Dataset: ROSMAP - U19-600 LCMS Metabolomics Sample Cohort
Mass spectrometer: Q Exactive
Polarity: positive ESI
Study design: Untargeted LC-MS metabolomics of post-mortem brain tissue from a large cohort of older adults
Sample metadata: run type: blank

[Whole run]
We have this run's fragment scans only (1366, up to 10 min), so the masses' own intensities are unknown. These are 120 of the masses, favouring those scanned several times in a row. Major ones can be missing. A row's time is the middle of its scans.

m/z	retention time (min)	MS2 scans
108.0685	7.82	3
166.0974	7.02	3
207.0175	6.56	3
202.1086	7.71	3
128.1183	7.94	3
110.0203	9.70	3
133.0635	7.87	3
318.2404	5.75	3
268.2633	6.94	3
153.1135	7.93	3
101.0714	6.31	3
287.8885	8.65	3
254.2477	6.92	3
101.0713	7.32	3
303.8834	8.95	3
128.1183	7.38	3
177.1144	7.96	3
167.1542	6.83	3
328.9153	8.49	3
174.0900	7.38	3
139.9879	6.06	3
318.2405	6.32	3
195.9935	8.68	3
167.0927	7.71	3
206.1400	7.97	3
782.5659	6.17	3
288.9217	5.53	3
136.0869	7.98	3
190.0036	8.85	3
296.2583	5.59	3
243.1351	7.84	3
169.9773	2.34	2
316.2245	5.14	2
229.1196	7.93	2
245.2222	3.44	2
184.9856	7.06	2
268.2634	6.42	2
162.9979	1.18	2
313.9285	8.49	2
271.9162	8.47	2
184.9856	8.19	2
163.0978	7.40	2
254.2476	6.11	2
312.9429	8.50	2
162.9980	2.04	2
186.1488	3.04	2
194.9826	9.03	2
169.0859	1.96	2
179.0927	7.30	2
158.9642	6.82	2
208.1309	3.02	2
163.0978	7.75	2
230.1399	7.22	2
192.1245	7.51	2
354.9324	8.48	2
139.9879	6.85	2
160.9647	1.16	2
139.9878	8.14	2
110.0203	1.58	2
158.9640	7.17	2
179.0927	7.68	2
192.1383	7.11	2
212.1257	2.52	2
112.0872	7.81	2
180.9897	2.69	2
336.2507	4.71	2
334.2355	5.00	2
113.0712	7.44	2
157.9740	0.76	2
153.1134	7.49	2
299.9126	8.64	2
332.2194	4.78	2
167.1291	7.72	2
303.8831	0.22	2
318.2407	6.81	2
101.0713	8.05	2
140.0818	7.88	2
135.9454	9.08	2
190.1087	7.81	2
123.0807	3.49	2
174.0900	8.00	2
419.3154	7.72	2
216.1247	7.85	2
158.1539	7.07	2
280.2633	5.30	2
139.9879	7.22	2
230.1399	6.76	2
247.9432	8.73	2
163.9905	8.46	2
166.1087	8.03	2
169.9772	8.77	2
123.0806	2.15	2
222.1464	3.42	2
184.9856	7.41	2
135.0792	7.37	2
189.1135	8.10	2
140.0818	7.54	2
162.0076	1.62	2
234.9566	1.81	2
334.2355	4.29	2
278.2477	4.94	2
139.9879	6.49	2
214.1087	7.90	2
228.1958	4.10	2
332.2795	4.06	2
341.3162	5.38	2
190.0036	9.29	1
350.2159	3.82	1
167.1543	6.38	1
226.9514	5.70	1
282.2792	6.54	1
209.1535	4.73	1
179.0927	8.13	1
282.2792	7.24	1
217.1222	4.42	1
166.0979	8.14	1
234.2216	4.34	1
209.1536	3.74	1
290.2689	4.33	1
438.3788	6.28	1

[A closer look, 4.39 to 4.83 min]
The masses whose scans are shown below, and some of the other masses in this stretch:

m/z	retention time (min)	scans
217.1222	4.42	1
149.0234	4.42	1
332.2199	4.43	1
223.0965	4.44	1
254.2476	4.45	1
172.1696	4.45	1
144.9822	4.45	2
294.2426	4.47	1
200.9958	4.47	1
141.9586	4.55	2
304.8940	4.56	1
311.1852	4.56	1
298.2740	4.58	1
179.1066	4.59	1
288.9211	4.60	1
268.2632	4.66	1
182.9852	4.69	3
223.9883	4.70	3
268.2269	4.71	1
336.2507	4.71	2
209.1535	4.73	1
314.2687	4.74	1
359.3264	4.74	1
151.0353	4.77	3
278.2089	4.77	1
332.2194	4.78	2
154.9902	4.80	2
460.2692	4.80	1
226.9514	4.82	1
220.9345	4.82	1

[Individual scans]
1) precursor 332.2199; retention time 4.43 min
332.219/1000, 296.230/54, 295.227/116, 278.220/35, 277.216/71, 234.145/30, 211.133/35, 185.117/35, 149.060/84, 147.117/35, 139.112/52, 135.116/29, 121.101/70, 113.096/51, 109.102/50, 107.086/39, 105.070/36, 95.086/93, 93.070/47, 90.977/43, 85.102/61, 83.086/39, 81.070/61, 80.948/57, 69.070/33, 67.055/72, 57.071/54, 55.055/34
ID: Best ion formula, uncertain: C18H31NNaO3+. A better scan would help confirm this.
Peak assignments:
- 55.055: C4H7+
- 57.071: C4H9+
- 67.055: C5H7+
- 69.070: C5H9+
- 81.070: C6H9+
- 83.086: C6H11+
- 85.102: C6H13+
- 93.070: C7H9+
- 95.086: C7H11+
- 105.070: C8H9+
- 107.086: C8H11+
- 109.102: C8H13+
- 113.096: C7H13O+
- 121.101: C9H13+
- 135.116: C10H15+
- 139.112: C9H15O+
- 147.117: C11H15+
- 149.060: C9H9O2+
- 185.117: C10H17O3+
- 211.133: C12H19O3+
- 277.216: C18H29O2+ loss of H2NNaO
- 295.227: C18H31O3+ loss of NNa
- 332.219: C18H31NNaO3+ (precursor)

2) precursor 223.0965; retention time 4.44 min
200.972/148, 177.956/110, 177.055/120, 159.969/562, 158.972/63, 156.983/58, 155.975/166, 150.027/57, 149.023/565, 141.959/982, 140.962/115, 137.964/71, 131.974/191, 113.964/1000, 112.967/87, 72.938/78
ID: Diethyl phthalate, CCOC(=O)c1ccccc1C(=O)OCC; C12H14O4, [M+H]+. No standard was run. Much of the strong signal is not assigned to this ion.

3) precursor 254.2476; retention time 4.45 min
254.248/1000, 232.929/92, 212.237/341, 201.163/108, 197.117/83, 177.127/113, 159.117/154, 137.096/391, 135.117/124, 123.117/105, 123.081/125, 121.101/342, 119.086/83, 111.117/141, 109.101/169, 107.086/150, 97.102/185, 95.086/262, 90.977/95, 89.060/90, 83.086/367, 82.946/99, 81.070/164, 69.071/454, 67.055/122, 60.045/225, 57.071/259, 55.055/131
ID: Ion C16H32NO+, likely [M+H]+ of C16H31NO; structure open.
Peak assignments:
- 55.055: C4H7+
- 57.071: C4H9+
- 60.045: C2H6NO+
- 67.055: C5H7+
- 69.071: C5H9+
- 81.070: C6H9+
- 83.086: C6H11+
- 95.086: C7H11+
- 97.102: C7H13+
- 107.086: C8H11+
- 109.101: C8H13+
- 111.117: C8H15+
- 119.086: C9H11+
- 121.101: C9H13+
- 123.081: C8H11O+
- 123.117: C9H15+
- 135.117: C10H15+
- 137.096: C9H13O+
- 212.237: C14H30N+ loss of C2H2O
- 254.248: C16H32NO+ (precursor)
Ranked candidates for C16H31NO [M+H]+:
- 0.22 N-[(E)-tetradec-2-enyl]acetamide, CCCCCCCCCCCC=CCNC(C)=O
- 0.78 none of these

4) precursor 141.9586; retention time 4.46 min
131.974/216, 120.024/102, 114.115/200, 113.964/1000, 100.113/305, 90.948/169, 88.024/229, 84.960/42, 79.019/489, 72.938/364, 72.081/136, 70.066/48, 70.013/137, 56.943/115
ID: Reads as iron adduct ion (FeC3H4NO2+). A better scan would help confirm this.

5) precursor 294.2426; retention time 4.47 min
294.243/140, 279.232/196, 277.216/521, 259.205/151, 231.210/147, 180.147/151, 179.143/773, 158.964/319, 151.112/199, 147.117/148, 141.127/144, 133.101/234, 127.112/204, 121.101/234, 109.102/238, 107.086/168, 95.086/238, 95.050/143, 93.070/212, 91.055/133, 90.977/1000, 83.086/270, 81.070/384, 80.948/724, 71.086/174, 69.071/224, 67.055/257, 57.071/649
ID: Ion formula C18H32NO2+; adduct and structure open. A better scan would help confirm this.
Peak assignments:
- 57.071: C4H9+
- 67.055: C5H7+
- 69.071: C5H9+
- 71.086: C5H11+
- 81.070: C6H9+
- 83.086: C6H11+
- 91.055: C7H7+
- 93.070: C7H9+
- 95.050: C6H7O+
- 95.086: C7H11+
- 107.086: C8H11+
- 109.102: C8H13+
- 121.101: C9H13+
- 127.112: C8H15O+
- 133.101: C10H13+
- 141.127: C9H17O+
- 147.117: C11H15+
- 151.112: C10H15O+
- 179.143: C12H19O+
- 231.210: C17H27+ loss of CH5NO2
- 259.205: C18H27O+ loss of H2O + NH3
- 277.216: C18H29O2+ loss of NH3
- 294.243: C18H32NO2+ (precursor)

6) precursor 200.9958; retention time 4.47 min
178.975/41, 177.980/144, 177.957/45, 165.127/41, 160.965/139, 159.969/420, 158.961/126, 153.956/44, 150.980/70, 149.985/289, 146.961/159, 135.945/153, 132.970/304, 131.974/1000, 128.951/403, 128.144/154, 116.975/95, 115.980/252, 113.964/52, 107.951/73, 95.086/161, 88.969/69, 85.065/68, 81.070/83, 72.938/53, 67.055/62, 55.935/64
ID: Reads as inorganic or metal-containing ion.

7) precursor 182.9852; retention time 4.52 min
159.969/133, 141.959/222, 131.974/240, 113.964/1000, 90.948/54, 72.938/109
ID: Reads as inorganic or metal-containing ion.

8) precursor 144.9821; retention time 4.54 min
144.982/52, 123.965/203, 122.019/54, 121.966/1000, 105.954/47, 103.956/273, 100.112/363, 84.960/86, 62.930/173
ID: Reads as inorganic or metal-containing ion.

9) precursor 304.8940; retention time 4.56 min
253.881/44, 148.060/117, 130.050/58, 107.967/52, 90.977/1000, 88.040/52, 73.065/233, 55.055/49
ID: Reads as inorganic or metal-containing ion. A better scan would help confirm this.

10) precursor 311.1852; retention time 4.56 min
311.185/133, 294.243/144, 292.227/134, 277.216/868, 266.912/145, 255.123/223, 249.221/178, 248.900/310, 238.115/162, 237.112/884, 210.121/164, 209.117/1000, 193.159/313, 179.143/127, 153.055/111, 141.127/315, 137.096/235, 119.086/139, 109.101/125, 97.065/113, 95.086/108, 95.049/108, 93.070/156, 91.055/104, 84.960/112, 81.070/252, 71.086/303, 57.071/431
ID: Ion C17H27O5+, likely [M+H]+ of C17H26O5; structure open.
Peak assignments:
- 57.071: C4H9+
- 71.086: C5H11+
- 81.070: C6H9+
- 91.055: C7H7+
- 93.070: C7H9+
- 95.049: C6H7O+
- 95.086: C7H11+
- 97.065: C6H9O+
- 109.101: C8H13+
- 119.086: C9H11+
- 137.096: C9H13O+
- 141.127: C9H17O+
- 153.055: C8H9O3+
- 179.143: C12H19O+
- 193.159: C13H21O+
- 209.117: C12H17O3+
- 237.112: C13H17O4+ loss of C4H10O
- 255.123: C13H19O5+ loss of C4H8
- 311.185: C17H27O5+ (precursor)

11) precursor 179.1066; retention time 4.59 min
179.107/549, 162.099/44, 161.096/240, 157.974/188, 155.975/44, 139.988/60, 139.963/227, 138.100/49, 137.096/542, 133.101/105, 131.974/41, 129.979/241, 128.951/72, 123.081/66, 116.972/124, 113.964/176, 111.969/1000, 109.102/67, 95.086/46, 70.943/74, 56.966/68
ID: Ion C11H15O2+, likely [M+H]+ of C11H14O2; structure open. Much of the strong signal is not assigned to this ion.

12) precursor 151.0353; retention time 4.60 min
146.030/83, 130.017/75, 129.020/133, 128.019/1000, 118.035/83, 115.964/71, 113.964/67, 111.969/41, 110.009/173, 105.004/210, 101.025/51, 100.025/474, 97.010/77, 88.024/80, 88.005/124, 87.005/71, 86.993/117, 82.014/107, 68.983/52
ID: Reads as magnesium adduct ion (MgC5H7N2O2+).

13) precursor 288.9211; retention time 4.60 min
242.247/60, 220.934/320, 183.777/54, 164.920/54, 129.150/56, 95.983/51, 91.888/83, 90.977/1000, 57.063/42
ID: Reads as inorganic or metal-containing ion.

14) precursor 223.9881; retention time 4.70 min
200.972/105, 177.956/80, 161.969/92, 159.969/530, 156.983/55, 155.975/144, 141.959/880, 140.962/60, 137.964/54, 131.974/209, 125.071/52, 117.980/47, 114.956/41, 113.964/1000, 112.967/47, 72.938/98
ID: Reads as inorganic or metal-containing ion.

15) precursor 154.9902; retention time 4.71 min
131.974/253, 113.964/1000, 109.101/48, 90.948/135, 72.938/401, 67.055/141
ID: Reads as iron adduct ion (FeC4H7N2O+).

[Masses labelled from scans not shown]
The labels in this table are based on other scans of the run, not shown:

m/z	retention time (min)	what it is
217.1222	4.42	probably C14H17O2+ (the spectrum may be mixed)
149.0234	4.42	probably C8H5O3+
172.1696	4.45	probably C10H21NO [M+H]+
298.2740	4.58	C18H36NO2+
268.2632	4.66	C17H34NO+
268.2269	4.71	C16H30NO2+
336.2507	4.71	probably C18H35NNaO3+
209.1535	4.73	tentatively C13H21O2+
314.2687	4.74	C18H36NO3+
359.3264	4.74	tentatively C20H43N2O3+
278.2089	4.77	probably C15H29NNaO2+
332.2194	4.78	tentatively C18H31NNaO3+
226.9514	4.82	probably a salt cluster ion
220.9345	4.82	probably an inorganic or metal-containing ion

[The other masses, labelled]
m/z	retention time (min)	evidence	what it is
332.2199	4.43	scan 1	tentatively C18H31NNaO3+
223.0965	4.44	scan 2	likely Diethyl phthalate, C12H14O4 [M+H]+ (the spectrum may be mixed), usually a lab contaminant
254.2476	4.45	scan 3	probably C16H31NO [M+H]+
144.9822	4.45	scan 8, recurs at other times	probably an inorganic or metal-containing ion (perhaps background, or a peak's tail)
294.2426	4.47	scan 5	probably C18H32NO2+
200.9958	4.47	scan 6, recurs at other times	probably an inorganic or metal-containing ion (perhaps background, or a peak's tail)
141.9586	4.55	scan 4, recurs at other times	probably an iron adduct ion (perhaps background, or a peak's tail)
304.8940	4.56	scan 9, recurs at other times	probably an inorganic or metal-containing ion (perhaps background, or a peak's tail)
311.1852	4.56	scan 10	probably C17H26O5 [M+H]+
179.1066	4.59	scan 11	probably C11H14O2 [M+H]+ (the spectrum may be mixed)
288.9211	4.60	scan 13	probably an inorganic or metal-containing ion
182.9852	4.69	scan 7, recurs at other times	probably an inorganic or metal-containing ion (perhaps background, or a peak's tail)
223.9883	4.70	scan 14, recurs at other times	probably an inorganic or metal-containing ion (perhaps background, or a peak's tail)
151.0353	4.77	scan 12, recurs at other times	probably a magnesium adduct ion (perhaps background, or a peak's tail)
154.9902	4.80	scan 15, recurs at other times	probably an iron adduct ion (perhaps background, or a peak's tail)
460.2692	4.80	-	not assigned